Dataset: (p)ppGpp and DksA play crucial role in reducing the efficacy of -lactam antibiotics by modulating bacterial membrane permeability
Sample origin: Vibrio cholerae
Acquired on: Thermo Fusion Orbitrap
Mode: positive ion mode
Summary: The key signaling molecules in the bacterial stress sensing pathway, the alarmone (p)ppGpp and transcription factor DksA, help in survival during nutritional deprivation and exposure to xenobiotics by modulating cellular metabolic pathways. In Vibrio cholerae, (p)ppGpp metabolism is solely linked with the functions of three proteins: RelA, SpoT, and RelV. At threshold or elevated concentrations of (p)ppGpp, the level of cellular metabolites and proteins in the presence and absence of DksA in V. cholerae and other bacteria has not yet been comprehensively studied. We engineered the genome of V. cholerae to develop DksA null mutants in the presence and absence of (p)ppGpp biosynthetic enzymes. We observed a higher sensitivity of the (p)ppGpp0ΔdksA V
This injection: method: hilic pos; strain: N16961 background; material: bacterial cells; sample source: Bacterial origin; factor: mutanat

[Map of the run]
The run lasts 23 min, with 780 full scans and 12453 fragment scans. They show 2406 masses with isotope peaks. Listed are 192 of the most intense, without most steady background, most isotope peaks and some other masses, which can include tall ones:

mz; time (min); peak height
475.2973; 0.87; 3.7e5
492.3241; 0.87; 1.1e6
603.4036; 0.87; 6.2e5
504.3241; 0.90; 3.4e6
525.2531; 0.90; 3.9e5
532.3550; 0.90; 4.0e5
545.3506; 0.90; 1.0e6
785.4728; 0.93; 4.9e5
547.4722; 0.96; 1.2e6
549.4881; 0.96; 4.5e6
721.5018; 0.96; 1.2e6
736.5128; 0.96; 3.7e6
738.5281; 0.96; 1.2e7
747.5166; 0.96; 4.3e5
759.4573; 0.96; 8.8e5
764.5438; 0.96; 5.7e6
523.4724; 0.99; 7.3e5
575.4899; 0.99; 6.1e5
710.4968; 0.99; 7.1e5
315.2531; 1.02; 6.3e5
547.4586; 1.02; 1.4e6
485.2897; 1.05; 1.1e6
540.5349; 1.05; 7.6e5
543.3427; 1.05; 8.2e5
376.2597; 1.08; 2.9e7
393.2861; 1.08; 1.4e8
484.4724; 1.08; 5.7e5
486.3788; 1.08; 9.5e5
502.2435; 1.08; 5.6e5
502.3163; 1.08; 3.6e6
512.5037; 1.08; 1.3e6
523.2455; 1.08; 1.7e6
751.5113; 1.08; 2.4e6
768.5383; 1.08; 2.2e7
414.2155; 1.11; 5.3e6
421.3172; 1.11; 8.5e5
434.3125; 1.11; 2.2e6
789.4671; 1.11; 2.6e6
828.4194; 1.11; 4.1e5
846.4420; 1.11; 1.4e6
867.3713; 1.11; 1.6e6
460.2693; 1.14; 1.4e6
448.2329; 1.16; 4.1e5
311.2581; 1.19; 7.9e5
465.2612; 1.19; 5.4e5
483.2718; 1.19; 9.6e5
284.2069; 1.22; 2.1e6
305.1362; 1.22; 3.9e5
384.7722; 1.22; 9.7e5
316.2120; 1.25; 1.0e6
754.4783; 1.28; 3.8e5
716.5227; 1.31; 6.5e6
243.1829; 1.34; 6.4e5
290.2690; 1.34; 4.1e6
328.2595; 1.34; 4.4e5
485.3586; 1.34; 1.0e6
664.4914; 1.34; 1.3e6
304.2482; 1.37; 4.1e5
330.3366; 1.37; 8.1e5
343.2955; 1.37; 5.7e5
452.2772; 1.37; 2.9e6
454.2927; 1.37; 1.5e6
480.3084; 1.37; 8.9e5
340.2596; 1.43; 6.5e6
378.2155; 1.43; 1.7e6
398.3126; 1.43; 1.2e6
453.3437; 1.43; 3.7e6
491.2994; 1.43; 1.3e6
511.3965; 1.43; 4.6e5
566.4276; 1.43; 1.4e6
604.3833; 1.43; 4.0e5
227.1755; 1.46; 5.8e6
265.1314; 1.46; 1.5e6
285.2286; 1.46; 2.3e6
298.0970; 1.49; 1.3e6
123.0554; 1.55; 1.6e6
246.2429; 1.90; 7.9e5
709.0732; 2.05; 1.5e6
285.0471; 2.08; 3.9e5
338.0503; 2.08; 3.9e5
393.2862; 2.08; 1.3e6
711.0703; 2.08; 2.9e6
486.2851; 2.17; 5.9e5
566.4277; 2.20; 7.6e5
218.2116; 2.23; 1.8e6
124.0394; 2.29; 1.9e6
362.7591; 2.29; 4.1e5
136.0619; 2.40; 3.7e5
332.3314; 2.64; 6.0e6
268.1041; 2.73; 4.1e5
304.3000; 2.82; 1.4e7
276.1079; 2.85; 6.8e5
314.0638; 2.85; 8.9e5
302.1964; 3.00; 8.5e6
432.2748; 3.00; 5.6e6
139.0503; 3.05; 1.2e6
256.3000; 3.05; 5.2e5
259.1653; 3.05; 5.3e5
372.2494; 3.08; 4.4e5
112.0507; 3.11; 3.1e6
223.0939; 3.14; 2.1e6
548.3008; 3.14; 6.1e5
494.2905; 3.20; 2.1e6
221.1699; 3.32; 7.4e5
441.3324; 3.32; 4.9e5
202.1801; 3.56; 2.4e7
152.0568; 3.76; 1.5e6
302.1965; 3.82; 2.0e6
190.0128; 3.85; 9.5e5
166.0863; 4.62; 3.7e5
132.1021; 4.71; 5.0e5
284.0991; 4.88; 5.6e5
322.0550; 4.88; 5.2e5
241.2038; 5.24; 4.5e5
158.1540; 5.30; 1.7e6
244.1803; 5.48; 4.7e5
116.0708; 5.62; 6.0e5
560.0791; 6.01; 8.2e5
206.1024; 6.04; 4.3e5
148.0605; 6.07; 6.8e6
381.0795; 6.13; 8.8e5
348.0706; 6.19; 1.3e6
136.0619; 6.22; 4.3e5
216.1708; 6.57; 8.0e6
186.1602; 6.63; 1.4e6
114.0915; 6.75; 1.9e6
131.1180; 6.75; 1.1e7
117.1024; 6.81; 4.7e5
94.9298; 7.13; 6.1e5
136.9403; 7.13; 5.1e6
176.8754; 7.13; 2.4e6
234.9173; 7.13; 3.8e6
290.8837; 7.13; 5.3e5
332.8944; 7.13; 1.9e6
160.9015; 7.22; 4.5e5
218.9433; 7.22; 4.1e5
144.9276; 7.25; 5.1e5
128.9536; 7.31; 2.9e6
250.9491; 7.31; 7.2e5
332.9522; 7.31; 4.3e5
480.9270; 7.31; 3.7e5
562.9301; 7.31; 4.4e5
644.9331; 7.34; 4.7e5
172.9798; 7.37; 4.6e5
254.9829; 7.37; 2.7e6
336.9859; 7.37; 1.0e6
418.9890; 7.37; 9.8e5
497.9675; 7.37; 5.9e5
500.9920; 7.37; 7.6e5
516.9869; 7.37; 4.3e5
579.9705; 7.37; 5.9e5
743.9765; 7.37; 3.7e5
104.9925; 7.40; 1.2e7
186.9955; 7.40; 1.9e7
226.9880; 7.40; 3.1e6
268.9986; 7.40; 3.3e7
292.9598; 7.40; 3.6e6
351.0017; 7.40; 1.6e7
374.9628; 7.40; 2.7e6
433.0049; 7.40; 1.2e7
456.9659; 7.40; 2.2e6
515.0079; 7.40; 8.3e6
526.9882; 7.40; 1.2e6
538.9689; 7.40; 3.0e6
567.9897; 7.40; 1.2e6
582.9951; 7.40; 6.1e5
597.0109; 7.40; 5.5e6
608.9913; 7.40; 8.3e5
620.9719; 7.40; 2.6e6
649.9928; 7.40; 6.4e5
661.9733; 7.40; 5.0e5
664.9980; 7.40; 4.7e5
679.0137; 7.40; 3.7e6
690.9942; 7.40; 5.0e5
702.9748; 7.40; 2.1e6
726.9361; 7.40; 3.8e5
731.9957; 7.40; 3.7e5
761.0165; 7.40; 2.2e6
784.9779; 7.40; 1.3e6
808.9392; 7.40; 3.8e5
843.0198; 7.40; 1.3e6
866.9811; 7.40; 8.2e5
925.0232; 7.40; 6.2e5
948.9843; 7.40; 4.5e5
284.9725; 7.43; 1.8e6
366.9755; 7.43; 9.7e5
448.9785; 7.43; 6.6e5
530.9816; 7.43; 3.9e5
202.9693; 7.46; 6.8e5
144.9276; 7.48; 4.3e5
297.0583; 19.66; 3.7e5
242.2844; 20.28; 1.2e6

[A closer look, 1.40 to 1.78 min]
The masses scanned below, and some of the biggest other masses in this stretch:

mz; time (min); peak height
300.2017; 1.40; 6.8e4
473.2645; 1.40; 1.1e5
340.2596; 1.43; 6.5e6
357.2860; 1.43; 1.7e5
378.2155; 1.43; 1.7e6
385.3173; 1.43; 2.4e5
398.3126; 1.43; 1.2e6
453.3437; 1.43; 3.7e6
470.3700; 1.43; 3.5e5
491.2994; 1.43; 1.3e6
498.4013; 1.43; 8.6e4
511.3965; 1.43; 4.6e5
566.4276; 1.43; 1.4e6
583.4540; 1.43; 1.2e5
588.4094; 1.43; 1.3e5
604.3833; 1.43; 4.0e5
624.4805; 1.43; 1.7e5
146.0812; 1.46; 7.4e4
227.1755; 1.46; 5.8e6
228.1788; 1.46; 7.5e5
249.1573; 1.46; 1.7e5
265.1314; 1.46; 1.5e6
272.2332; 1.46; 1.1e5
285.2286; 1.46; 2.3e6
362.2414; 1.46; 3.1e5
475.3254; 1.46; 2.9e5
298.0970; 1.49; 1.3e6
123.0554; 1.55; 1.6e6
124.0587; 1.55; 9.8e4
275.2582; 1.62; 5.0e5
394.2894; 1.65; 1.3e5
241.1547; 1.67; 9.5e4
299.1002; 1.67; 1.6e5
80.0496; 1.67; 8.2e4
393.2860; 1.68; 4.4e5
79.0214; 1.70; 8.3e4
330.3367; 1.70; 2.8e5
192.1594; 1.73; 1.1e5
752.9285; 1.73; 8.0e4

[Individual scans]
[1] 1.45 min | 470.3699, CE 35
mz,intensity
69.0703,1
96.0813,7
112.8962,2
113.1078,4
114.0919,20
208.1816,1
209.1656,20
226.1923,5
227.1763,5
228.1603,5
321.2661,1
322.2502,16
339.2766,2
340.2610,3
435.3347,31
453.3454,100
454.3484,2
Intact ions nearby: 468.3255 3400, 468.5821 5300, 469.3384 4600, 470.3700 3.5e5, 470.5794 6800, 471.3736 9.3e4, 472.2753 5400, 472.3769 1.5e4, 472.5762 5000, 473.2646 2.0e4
[M+NH4]+ of C24H44N4O4; best candidate, uncertain: O=C1CCCCCNC(=O)CCCCCNC(=O)CCCCCNC(=O)CCCCCN1. Class: Lactams.
Chance of each structure for C24H44N4O4 [M+NH4]+:
63% O=C1CCCCCNC(=O)CCCCCNC(=O)CCCCCNC(=O)CCCCCN1
37% none of these
Annotated peaks:
m/z 453.3454 C24H45N4O4+
m/z 435.3347 C24H43N4O3+
m/z 322.2502 C18H32N3O2+
m/z 228.1603 C12H22NO3+
m/z 227.1763 C12H23N2O2+
m/z 226.1923 C12H24N3O+
m/z 209.1656 C12H21N2O+
m/z 114.0919 C6H12NO+
m/z 113.1078 C6H13N2+
m/z 96.0813 C6H10N+

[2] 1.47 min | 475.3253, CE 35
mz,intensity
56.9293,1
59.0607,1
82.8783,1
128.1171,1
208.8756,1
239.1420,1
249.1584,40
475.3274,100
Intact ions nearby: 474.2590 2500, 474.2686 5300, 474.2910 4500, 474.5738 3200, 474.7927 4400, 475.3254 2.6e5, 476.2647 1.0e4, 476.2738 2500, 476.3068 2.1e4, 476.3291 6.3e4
Elutes with scan 1, and the two masses fit one molecule, C24H44N4O4, as [M+NH4]+ there and [M+Na]+ here. So this ion is probably C24H44N4NaO4+.
Annotated peaks:
m/z 475.3274 precursor
m/z 249.1584 C12H22N2NaO2+

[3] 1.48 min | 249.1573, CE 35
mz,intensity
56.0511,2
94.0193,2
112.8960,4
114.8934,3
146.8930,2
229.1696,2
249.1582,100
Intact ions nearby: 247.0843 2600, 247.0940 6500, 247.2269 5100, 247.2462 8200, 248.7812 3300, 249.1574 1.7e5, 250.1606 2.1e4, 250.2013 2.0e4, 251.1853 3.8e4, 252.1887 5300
Composition C12H22N2NaO2+; not identified further. This ion alone may not settle the call.

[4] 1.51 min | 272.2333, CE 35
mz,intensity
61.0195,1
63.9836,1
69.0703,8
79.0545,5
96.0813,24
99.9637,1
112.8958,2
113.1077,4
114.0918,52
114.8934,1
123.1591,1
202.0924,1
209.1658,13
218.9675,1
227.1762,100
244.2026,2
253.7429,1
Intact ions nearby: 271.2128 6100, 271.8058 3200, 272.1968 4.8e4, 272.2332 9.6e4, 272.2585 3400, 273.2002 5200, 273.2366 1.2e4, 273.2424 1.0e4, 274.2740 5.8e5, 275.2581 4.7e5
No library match. Candidate ion formulas, none certain: C14H30N3O2+, score 0.90. The first would be C14H29N3O2 as [M+H]+. If C14H30N3O2+: assigned product ions: 227.1762 C12H23N2O2+, 209.1658 C12H21N2O+, 114.0918 C6H12NO+, 113.1077 C6H13N2+, 96.0813 C6H10N+, 79.0545 C6H7+, 69.0703 C5H9+. Mass differences fit C2H7N to 227.1762.

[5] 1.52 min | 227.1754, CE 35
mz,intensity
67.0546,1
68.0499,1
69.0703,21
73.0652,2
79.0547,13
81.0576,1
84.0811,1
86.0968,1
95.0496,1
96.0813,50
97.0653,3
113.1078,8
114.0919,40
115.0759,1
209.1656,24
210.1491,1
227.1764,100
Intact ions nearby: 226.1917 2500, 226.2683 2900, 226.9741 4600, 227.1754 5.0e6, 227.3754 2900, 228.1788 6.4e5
Appears at about the same time as scan 3, and the two masses fit one molecule, C12H22N2O2, as [M+Na]+ there and [M+H]+ here. The ion is then C12H23N2O2+.
Annotated peaks:
m/z 227.1764 precursor
m/z 209.1656 C12H21N2O+
m/z 114.0919 C6H12NO+
m/z 113.1078 C6H13N2+
m/z 97.0653 C6H9O+
m/z 96.0813 C6H10N+
m/z 79.0547 C6H7+
m/z 73.0652 C4H9O+
m/z 69.0703 C5H9+

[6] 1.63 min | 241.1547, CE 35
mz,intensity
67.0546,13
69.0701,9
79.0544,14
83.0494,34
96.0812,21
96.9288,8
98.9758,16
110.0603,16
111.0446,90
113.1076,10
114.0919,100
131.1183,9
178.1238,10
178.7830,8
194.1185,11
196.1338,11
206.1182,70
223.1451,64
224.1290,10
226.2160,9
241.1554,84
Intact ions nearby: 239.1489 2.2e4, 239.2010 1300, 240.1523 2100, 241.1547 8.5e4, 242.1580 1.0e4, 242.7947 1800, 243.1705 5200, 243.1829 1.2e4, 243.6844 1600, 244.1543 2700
Composition C12H21N2O3+; not identified further.
Annotated peaks:
m/z 241.1554 precursor
m/z 224.1290 C12H18NO3+
m/z 223.1451 C12H19N2O2+
m/z 206.1182 C12H16NO2+
m/z 196.1338 C11H18NO2+
m/z 194.1185 C11H16NO2+
m/z 178.1238 C11H16NO+
m/z 131.1183 C6H15N2O+
m/z 114.0919 C6H12NO+
m/z 113.1076 C6H13N2+
m/z 111.0446 C6H7O2+
m/z 110.0603 C6H8NO+
m/z 96.0812 C6H10N+
m/z 83.0494 C5H7O+
m/z 79.0544 C6H7+
m/z 69.0701 C5H9+
m/z 67.0546 C5H7+

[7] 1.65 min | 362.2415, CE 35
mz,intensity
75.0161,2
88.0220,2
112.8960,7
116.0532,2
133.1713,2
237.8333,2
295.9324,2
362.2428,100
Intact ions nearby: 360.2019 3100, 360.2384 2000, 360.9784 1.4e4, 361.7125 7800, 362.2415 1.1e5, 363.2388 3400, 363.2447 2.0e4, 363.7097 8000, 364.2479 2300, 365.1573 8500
Composition C18H33N3NaO3+; not identified further. This ion alone may not settle the call.

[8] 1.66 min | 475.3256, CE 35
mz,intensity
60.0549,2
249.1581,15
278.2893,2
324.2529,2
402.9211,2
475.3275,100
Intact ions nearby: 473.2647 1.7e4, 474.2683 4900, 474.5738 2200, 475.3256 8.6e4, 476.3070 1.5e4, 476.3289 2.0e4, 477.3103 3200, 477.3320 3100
This mass peaks at the same time as that of scan 1, and together they fit one molecule, C24H44N4O4, as [M+NH4]+ there and [M+Na]+ here. That would make the ion C24H44N4NaO4+.
Annotated peaks:
m/z 475.3275 precursor
m/z 324.2529 C17H35NNaO3+
m/z 249.1581 C12H22N2NaO2+

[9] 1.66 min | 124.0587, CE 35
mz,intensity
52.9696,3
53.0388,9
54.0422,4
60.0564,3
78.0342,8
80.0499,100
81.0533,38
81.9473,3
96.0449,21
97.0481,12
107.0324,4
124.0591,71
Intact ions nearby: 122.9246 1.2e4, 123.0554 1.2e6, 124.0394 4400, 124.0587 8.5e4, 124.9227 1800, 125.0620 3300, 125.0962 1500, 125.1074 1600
Likely Nicotinamide, NC(=O)c1cccnc1 (C6H6N2O, [M+H]+). Class: Pyridines and derivatives. The selected precursor is its M+1 isotope peak.

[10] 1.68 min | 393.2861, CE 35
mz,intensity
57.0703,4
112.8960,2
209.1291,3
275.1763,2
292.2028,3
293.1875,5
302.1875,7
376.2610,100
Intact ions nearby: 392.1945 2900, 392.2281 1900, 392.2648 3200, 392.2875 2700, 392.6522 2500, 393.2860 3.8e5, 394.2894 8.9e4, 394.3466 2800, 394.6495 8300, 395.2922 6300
[M+NH4]+ of C21H33N3O3; best candidate, uncertain: CC(C)(C)C(=O)Nc1cc(NC(=O)C(C)(C)C)cc(NC(=O)C(C)(C)C)c1. Class: Benzene and substituted derivatives.
Chance of each structure for C21H33N3O3 [M+NH4]+:
65% CC(C)(C)C(=O)Nc1cc(NC(=O)C(C)(C)C)cc(NC(=O)C(C)(C)C)c1
5% N-[3,5-bis(2-methylbutanoylamino)phenyl]-2-methylbutanamide, CCC(C)C(=O)Nc1cc(NC(=O)C(C)CC)cc(NC(=O)C(C)CC)c1
30% none of these
Annotated peaks:
m/z 376.2610 C21H34N3O3+
m/z 293.1875 C16H25N2O3+
m/z 57.0703 C4H9+

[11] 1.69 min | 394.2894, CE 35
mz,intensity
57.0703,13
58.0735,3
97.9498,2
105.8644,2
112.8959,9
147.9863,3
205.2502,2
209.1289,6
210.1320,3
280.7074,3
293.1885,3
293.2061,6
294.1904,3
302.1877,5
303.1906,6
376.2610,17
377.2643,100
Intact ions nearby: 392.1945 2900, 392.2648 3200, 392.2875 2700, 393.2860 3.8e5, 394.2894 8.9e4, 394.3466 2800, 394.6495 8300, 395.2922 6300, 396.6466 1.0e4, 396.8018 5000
Ion formula probably C21H37N4O3+. The selected precursor is its M+1 isotope peak.

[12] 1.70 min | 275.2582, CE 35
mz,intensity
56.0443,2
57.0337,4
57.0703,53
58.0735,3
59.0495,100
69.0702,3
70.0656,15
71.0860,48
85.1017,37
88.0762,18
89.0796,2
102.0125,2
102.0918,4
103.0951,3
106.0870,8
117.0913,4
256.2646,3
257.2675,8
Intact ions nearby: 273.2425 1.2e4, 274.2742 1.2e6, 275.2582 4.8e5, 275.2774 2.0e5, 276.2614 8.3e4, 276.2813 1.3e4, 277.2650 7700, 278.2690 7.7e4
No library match. Formula: undetermined.

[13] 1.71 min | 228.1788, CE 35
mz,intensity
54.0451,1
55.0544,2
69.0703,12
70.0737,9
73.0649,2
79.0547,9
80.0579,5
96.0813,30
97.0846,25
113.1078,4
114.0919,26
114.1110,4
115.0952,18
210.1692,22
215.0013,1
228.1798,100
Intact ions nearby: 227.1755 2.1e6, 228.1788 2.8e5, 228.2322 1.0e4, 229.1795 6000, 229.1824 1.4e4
Composition C12H23N2O2+; not identified further. The selected precursor is its M+1 isotope peak.

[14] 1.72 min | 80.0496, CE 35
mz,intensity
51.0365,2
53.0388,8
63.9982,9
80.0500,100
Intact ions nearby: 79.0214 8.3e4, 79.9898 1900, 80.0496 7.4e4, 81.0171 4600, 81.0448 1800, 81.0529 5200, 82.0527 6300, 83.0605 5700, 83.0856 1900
Ion formula probably C5H6N+. May be an in-source fragment.

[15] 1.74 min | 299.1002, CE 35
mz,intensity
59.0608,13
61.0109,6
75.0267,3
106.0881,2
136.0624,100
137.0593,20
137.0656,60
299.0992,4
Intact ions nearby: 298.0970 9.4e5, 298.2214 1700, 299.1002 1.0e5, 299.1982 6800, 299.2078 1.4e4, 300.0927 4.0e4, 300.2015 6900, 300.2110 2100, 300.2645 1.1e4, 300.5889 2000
[M+H]+ of C11H15N5O3S; a weak lead is 5'-methylthioadenosine, CSCC1OC(n2cnc3c(N)ncnc32)C(O)C1O or something close to it. The selected precursor is its M+1 isotope peak.

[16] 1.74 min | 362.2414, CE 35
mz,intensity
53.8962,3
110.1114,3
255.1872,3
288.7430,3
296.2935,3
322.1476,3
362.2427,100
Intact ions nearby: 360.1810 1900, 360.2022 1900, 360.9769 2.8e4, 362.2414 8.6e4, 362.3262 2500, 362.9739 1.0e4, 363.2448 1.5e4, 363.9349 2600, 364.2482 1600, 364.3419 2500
Composition C18H33N3NaO3+; not identified further. This ion alone may not settle the call.

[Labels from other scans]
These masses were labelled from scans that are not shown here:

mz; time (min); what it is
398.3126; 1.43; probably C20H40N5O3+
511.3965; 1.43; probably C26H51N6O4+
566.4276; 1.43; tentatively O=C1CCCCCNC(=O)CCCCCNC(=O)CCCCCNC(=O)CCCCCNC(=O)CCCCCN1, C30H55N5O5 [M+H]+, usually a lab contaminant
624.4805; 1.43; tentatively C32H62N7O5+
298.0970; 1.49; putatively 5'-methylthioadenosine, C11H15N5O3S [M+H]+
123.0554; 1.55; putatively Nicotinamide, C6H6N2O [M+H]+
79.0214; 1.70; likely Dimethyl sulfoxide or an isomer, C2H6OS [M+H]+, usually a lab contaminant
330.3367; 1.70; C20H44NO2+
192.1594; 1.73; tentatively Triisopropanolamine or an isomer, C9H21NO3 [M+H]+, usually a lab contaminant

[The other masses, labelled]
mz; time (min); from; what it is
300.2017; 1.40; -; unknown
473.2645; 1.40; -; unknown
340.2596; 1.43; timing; probably [M+H]+ of the molecule that gives 362.2414 (C18H33N3O3)
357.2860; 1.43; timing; probably [M+NH4]+ of the molecule that gives 362.2414 (C18H33N3O3)
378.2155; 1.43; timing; probably [M+K]+ of the molecule that gives 362.2414 (C18H33N3O3)
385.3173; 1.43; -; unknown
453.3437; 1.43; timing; probably [M+H]+ of the molecule that gives 470.3700 (tentatively O=C1CCCCCNC(=O)CCCCCNC(=O)CCCCCNC(=O)CCCCCN1), usually a lab contaminant
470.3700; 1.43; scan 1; tentatively O=C1CCCCCNC(=O)CCCCCNC(=O)CCCCCNC(=O)CCCCCN1, C24H44N4O4 [M+NH4]+, usually a lab contaminant
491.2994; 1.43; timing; probably [M+K]+ of the molecule that gives 470.3700 (tentatively O=C1CCCCCNC(=O)CCCCCNC(=O)CCCCCNC(=O)CCCCCN1), usually a lab contaminant
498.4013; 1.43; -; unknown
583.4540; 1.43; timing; probably [M+NH4]+ of the molecule that gives 566.4276 (C30H55N5O5), usually a lab contaminant
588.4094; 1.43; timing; probably [M+Na]+ of the molecule that gives 566.4276 (C30H55N5O5), usually a lab contaminant
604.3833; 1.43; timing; probably [M+K]+ of the molecule that gives 566.4276 (C30H55N5O5), usually a lab contaminant
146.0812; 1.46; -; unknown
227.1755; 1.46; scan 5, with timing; probably [M+H]+ of the molecule that gives 249.1573 (C12H22N2O2)
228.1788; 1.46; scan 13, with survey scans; probably an isotope peak of 227.1755
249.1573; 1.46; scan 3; probably C12H22N2NaO2+, which with 227.1755 and 265.1314 fits [M+Na]+ of C12H22N2O2
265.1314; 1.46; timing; probably [M+K]+ of the molecule that gives 249.1573 (C12H22N2O2)
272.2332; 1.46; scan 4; unknown
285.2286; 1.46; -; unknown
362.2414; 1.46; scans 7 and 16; probably C18H33N3NaO3+, which with 340.2596, 357.2860 and 378.2155 fits [M+Na]+ of C18H33N3O3
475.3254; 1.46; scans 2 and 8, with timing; probably [M+Na]+ of the molecule that gives 470.3700 (tentatively O=C1CCCCCNC(=O)CCCCCNC(=O)CCCCCNC(=O)CCCCCN1), usually a lab contaminant
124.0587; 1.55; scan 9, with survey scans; probably an isotope peak of 123.0554
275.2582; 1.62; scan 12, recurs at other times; unknown (perhaps background, or a peak's tail)
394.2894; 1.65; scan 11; perhaps an isotope peak of C21H37N4O3+
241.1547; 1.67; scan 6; C12H21N2O3+
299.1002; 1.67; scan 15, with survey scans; probably an isotope peak of 298.0970
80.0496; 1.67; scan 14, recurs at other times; tentatively C5H6N+ (perhaps background, or a peak's tail)
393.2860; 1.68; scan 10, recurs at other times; tentatively CC(C)(C)C(=O)Nc1cc(NC(=O)C(C)(C)C)cc(NC(=O)C(C)(C)C)c1, C21H33N3O3 [M+NH4]+, usually a lab contaminant (perhaps background, or a peak's tail)
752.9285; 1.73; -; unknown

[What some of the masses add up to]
- At 1.43 min, 4 masses probably come from one molecule, tentatively O=C1CCCCCNC(=O)CCCCCNC(=O)CCCCCNC(=O)CCCCCN1 (C24H44N4O4), usually a lab contaminant: 470.3700 [M+NH4]+, 453.3437 [M+H]+, 475.3254 [M+Na]+ and 491.2994 [M+K]+.
- At 1.43 min, 4 masses probably come from one molecule, tentatively O=C1CCCCCNC(=O)CCCCCNC(=O)CCCCCNC(=O)CCCCCNC(=O)CCCCCN1 (C30H55N5O5), usually a lab contaminant: 566.4276 [M+H]+, 588.4094 [M+Na]+, 583.4540 [M+NH4]+ and 604.3833 [M+K]+.
- At 1.46 min, 4 masses probably come from one molecule, C18H33N3O3: 362.2414 [M+Na]+, 340.2596 [M+H]+, 357.2860 [M+NH4]+ and 378.2155 [M+K]+.
- At 1.46 min, 3 masses probably come from one molecule, C12H22N2O2: 249.1573 [M+Na]+, 227.1755 [M+H]+ and 265.1314 [M+K]+.